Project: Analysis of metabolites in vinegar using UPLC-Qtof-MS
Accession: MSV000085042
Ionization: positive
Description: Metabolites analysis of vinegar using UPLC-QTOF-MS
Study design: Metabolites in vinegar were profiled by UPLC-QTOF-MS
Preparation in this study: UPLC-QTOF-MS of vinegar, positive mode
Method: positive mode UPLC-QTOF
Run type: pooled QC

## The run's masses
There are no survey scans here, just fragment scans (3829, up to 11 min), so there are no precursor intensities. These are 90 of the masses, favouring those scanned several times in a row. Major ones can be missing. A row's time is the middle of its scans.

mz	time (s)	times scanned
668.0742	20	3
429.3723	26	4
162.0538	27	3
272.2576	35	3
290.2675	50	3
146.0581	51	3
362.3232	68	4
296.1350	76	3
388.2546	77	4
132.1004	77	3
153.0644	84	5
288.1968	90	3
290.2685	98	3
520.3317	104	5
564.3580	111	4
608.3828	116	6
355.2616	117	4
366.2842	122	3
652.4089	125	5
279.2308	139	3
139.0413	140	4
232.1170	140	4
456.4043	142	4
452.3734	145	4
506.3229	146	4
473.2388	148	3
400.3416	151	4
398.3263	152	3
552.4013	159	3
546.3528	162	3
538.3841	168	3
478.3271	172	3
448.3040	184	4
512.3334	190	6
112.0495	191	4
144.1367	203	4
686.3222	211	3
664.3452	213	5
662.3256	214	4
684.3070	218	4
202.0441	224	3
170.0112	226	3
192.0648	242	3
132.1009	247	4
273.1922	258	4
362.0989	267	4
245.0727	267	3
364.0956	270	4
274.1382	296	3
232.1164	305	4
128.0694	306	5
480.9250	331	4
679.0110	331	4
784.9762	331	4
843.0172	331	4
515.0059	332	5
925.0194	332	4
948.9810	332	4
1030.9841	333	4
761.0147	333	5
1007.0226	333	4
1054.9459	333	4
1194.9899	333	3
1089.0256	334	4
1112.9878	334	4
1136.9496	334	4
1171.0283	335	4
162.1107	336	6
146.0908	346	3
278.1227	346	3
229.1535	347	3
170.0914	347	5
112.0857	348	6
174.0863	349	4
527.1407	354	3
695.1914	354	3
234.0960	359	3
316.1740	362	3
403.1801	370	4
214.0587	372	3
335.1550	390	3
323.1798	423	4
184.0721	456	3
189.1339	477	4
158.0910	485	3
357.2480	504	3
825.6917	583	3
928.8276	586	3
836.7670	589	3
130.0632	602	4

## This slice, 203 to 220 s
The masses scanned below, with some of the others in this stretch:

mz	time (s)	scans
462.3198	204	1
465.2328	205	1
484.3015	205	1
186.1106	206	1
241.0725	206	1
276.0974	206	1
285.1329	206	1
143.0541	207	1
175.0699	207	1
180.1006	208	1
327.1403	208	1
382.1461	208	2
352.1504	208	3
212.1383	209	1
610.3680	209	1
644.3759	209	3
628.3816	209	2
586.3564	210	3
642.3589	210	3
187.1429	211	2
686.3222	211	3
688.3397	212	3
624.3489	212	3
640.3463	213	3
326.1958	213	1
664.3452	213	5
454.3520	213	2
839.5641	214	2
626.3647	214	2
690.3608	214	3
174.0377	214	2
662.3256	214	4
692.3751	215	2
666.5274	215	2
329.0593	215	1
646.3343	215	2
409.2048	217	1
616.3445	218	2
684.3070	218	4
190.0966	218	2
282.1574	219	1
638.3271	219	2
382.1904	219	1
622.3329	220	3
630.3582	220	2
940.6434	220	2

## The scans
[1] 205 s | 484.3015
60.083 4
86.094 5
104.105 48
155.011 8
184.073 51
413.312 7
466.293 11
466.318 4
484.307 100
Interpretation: Tentatively the lipid LPC 14:0;O (C22H46NO8P, [M+H]+). (p = 0.93).
Annotated peaks:
  466.293: C22H45NO7P+ (H2O lost)
  104.105: C5H14NO+
  86.094: C5H12N+

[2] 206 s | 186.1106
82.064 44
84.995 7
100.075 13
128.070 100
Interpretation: Likely formula C9H15NO3 ([M+H]+, ion C9H16NO3+). (p = 0.94). Class: Carboxylic acids and derivatives.
Annotated peaks:
  128.070: C6H10NO2+ (C3H6O lost)
  100.075: C5H10NO+ (C4H6O2 lost)
  82.064: C5H8N+ (C4H8O3 lost)

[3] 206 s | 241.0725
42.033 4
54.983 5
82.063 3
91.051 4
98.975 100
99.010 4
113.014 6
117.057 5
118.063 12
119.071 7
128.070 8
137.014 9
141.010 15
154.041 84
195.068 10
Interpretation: Tentative formulas, best first: C11H14ClN2O2+, score 0.83; C10H14N2O3P+, score 0.08. The first would be C11H13ClN2O2 as [M+H]+. Under C11H14ClN2O2+: assigned product ions: 195.068 C10H12ClN2+, 154.041 C8H9ClN+, 141.010 C7H6ClO+, 137.014 C8H6Cl+, 128.070 C6H10NO2+, 118.063 C8H8N+, 113.014 C6H6Cl+, 98.975 C3ClN2+, 91.051 C2H7N2O2+, 42.033 C2H4N+.

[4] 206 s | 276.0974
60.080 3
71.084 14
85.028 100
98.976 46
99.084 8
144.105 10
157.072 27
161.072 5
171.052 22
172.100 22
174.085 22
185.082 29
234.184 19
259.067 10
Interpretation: Small ions: 174.085 C6H12N3O3+, 71.084 C5H11+.

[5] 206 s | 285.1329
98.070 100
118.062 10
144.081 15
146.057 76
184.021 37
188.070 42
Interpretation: Tentative formulas, best first: C15H17N4O2+, score 0.49.

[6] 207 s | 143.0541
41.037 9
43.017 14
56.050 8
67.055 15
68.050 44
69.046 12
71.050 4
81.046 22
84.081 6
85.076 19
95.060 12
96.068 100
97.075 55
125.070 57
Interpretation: Small ions: 81.046 C4H5N2+, 67.055 C5H7+.

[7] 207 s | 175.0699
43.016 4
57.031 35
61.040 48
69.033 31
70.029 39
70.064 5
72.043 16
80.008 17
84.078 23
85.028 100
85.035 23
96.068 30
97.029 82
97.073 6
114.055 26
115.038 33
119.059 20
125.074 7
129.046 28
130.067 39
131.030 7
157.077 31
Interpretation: Ion formula C6H11N2O4+; adduct and structure open. (p = 0.90).
Annotated peaks:
  115.038: C5H7O3+ (CH4N2O lost)
  114.055: C5H8NO2+ (CH3NO2 lost)
  97.029: C5H5O2+ (CH6N2O2 lost)
  85.028: C4H5O2+ (C2H6N2O2 lost)
  72.043: C3H6NO+ (C3H5NO3 lost)
  70.064: C4H8N+ (C2H3NO4 lost)
  70.029: C3H4NO+ (C3H7NO3 lost)
  69.033: C4H5O+ (C2H6N2O3 lost)
  43.016: C2H3O+ (C4H8N2O3 lost)

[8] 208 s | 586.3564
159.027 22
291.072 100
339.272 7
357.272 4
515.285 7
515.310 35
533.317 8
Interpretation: Ion formula probably C30H52NO10+. (p = 0.59).
Annotated peaks:
  515.285: C26H43O10+ (C4H9N lost)
  159.027: C6H7O5+

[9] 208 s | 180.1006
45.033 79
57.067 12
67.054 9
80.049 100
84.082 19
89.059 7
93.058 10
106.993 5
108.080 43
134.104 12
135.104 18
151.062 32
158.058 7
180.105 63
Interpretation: Ion formula C10H14NO2+; adduct and structure open. (p = 0.97).
Annotated peaks:
  108.080: C7H10N+ (C3H4O2 lost)
  84.082: C5H10N+ (C5H4O2 lost)
  80.049: C5H6N+ (C5H8O2 lost)
  67.054: C5H7+ (C5H7NO2 lost)
  45.033: C2H5O+ (C8H9NO lost)
Ranked candidates for C10H14NO2 [M]+:
  0.15 2-pyridin-1-ium-1-ylpentanoic acid, CCCC(C(=O)O)[n+]1ccccc1
  0.05 3-methyl-2-pyridin-1-ium-1-ylbutanoic acid, CC(C)C(C(=O)O)[n+]1ccccc1
  0.80 not listed

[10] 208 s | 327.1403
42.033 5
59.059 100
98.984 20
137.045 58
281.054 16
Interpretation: Tentative formulas, best first: C10H24N4O6P+, score 0.09. Small ions: 59.059 C2H7N2+.

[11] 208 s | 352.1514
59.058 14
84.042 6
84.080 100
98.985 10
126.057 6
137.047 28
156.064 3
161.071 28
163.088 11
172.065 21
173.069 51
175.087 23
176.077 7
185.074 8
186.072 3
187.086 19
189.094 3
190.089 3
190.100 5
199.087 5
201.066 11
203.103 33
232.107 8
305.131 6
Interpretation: Small ions: 84.080 C5H10N+, 59.058 C2H7N2+.

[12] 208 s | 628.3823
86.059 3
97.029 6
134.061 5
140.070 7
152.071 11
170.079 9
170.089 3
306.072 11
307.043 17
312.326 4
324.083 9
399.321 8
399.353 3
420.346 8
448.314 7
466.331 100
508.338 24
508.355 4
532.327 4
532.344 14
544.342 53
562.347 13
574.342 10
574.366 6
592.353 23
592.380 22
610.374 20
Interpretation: Tentative formulas, best first: C36H54NO8+, score 0.67; C29H59NO11P+, score 0.25. Under C36H54NO8+: assigned ions: 610.374 C36H52NO7+, 574.366 C33H52NO7+, 574.342 C32H48NO8+, 562.347 C35H48NO5+, 544.342 C35H46NO4+, 532.344 C34H46NO4+, 508.338 C32H46NO4+, 420.346 C26H46NO3+, 399.321 C27H43O2+, 312.326 C20H42NO+, 307.043 C14H11O8+, 170.079 C8H12NO3+, 152.071 C8H10NO2+, 140.070 C7H10NO2+, 97.029 C5H5O2+. Mass differences fit H2O to 610.374, C6H10O5 to 466.331.

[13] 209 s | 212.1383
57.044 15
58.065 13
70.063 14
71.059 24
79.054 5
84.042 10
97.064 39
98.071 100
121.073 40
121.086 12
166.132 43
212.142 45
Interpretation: Likely formula C10H17N3O2 ([M+H]+, ion C10H18N3O2+). (p = 0.75).
Annotated peaks:
  166.132: C9H16N3+ (CH2O2 lost)
  98.071: C4H8N3+ (C6H10O2 lost)
  97.064: C6H9O+ (C4H9N3O lost)
  84.042: C4H6NO+ (C6H12N2O lost)
  79.054: C6H7+ (C4H11N3O2 lost)
  71.059: C3H7N2+ (C7H11NO2 lost)
  70.063: C4H8N+ (C6H10N2O2 lost)
  58.065: C3H8N+ (C7H10N2O2 lost)
  57.044: C2H5N2+ (C8H13NO2 lost)

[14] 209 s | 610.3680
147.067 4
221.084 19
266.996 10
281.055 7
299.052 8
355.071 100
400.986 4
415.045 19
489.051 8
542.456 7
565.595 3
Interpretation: Reads as siloxane background ion. (p = 0.95)

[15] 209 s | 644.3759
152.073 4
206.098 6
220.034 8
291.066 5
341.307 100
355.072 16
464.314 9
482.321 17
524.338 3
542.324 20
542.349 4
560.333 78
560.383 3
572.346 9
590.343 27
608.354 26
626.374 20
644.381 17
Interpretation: Mass differences fit 2 H2O to 608.354, 3 H2O to 590.343, C6H10O5 to 482.321.

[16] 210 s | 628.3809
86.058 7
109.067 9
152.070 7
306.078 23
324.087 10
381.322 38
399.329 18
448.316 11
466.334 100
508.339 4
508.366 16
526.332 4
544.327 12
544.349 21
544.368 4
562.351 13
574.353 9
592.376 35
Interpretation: Tentative formulas, best first: C36H54NO8+, score 0.12. Mass differences fit C6H10O5 to 466.334, C6H12O6 to 448.316. Small ions: 86.058 C4H8NO+.

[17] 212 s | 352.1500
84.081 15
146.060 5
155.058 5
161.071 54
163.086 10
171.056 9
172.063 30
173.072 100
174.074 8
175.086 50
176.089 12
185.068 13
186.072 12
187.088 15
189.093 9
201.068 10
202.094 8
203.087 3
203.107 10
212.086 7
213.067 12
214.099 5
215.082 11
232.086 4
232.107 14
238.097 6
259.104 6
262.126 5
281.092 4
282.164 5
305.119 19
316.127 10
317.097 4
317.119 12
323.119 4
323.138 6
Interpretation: Mass differences fit 2 H2O to 316.127. Small ions: 84.081 C5H10N+.

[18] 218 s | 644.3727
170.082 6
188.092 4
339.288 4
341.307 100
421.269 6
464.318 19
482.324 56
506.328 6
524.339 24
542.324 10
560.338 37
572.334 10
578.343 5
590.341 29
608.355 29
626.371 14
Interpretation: Tentative formulas, best first: C29H59NO12P+, score 0.09. Mass differences fit 2 H2O to 608.355, 3 H2O to 590.341, C6H10O5 to 482.324.

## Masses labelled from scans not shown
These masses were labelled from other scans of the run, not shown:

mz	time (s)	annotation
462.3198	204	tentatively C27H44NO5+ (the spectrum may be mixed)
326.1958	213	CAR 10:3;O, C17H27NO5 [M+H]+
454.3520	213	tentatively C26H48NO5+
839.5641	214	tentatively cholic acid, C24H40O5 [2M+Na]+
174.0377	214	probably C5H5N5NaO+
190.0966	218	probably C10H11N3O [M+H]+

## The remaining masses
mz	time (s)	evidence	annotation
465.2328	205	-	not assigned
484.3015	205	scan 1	tentatively LPC 14:0;O, C22H46NO8P [M+H]+
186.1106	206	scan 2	probably C9H15NO3 [M+H]+
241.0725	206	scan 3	not assigned
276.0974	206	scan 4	not assigned
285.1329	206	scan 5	not assigned
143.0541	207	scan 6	not assigned
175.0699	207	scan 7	C6H11N2O4+
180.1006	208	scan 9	C10H14NO2+
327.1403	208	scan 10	not assigned
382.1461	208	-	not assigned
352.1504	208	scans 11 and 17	not assigned
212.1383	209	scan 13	probably C10H17N3O2 [M+H]+
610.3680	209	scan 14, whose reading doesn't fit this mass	not assigned
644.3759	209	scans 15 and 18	not assigned
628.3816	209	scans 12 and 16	not assigned
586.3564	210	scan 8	tentatively C30H52NO10+
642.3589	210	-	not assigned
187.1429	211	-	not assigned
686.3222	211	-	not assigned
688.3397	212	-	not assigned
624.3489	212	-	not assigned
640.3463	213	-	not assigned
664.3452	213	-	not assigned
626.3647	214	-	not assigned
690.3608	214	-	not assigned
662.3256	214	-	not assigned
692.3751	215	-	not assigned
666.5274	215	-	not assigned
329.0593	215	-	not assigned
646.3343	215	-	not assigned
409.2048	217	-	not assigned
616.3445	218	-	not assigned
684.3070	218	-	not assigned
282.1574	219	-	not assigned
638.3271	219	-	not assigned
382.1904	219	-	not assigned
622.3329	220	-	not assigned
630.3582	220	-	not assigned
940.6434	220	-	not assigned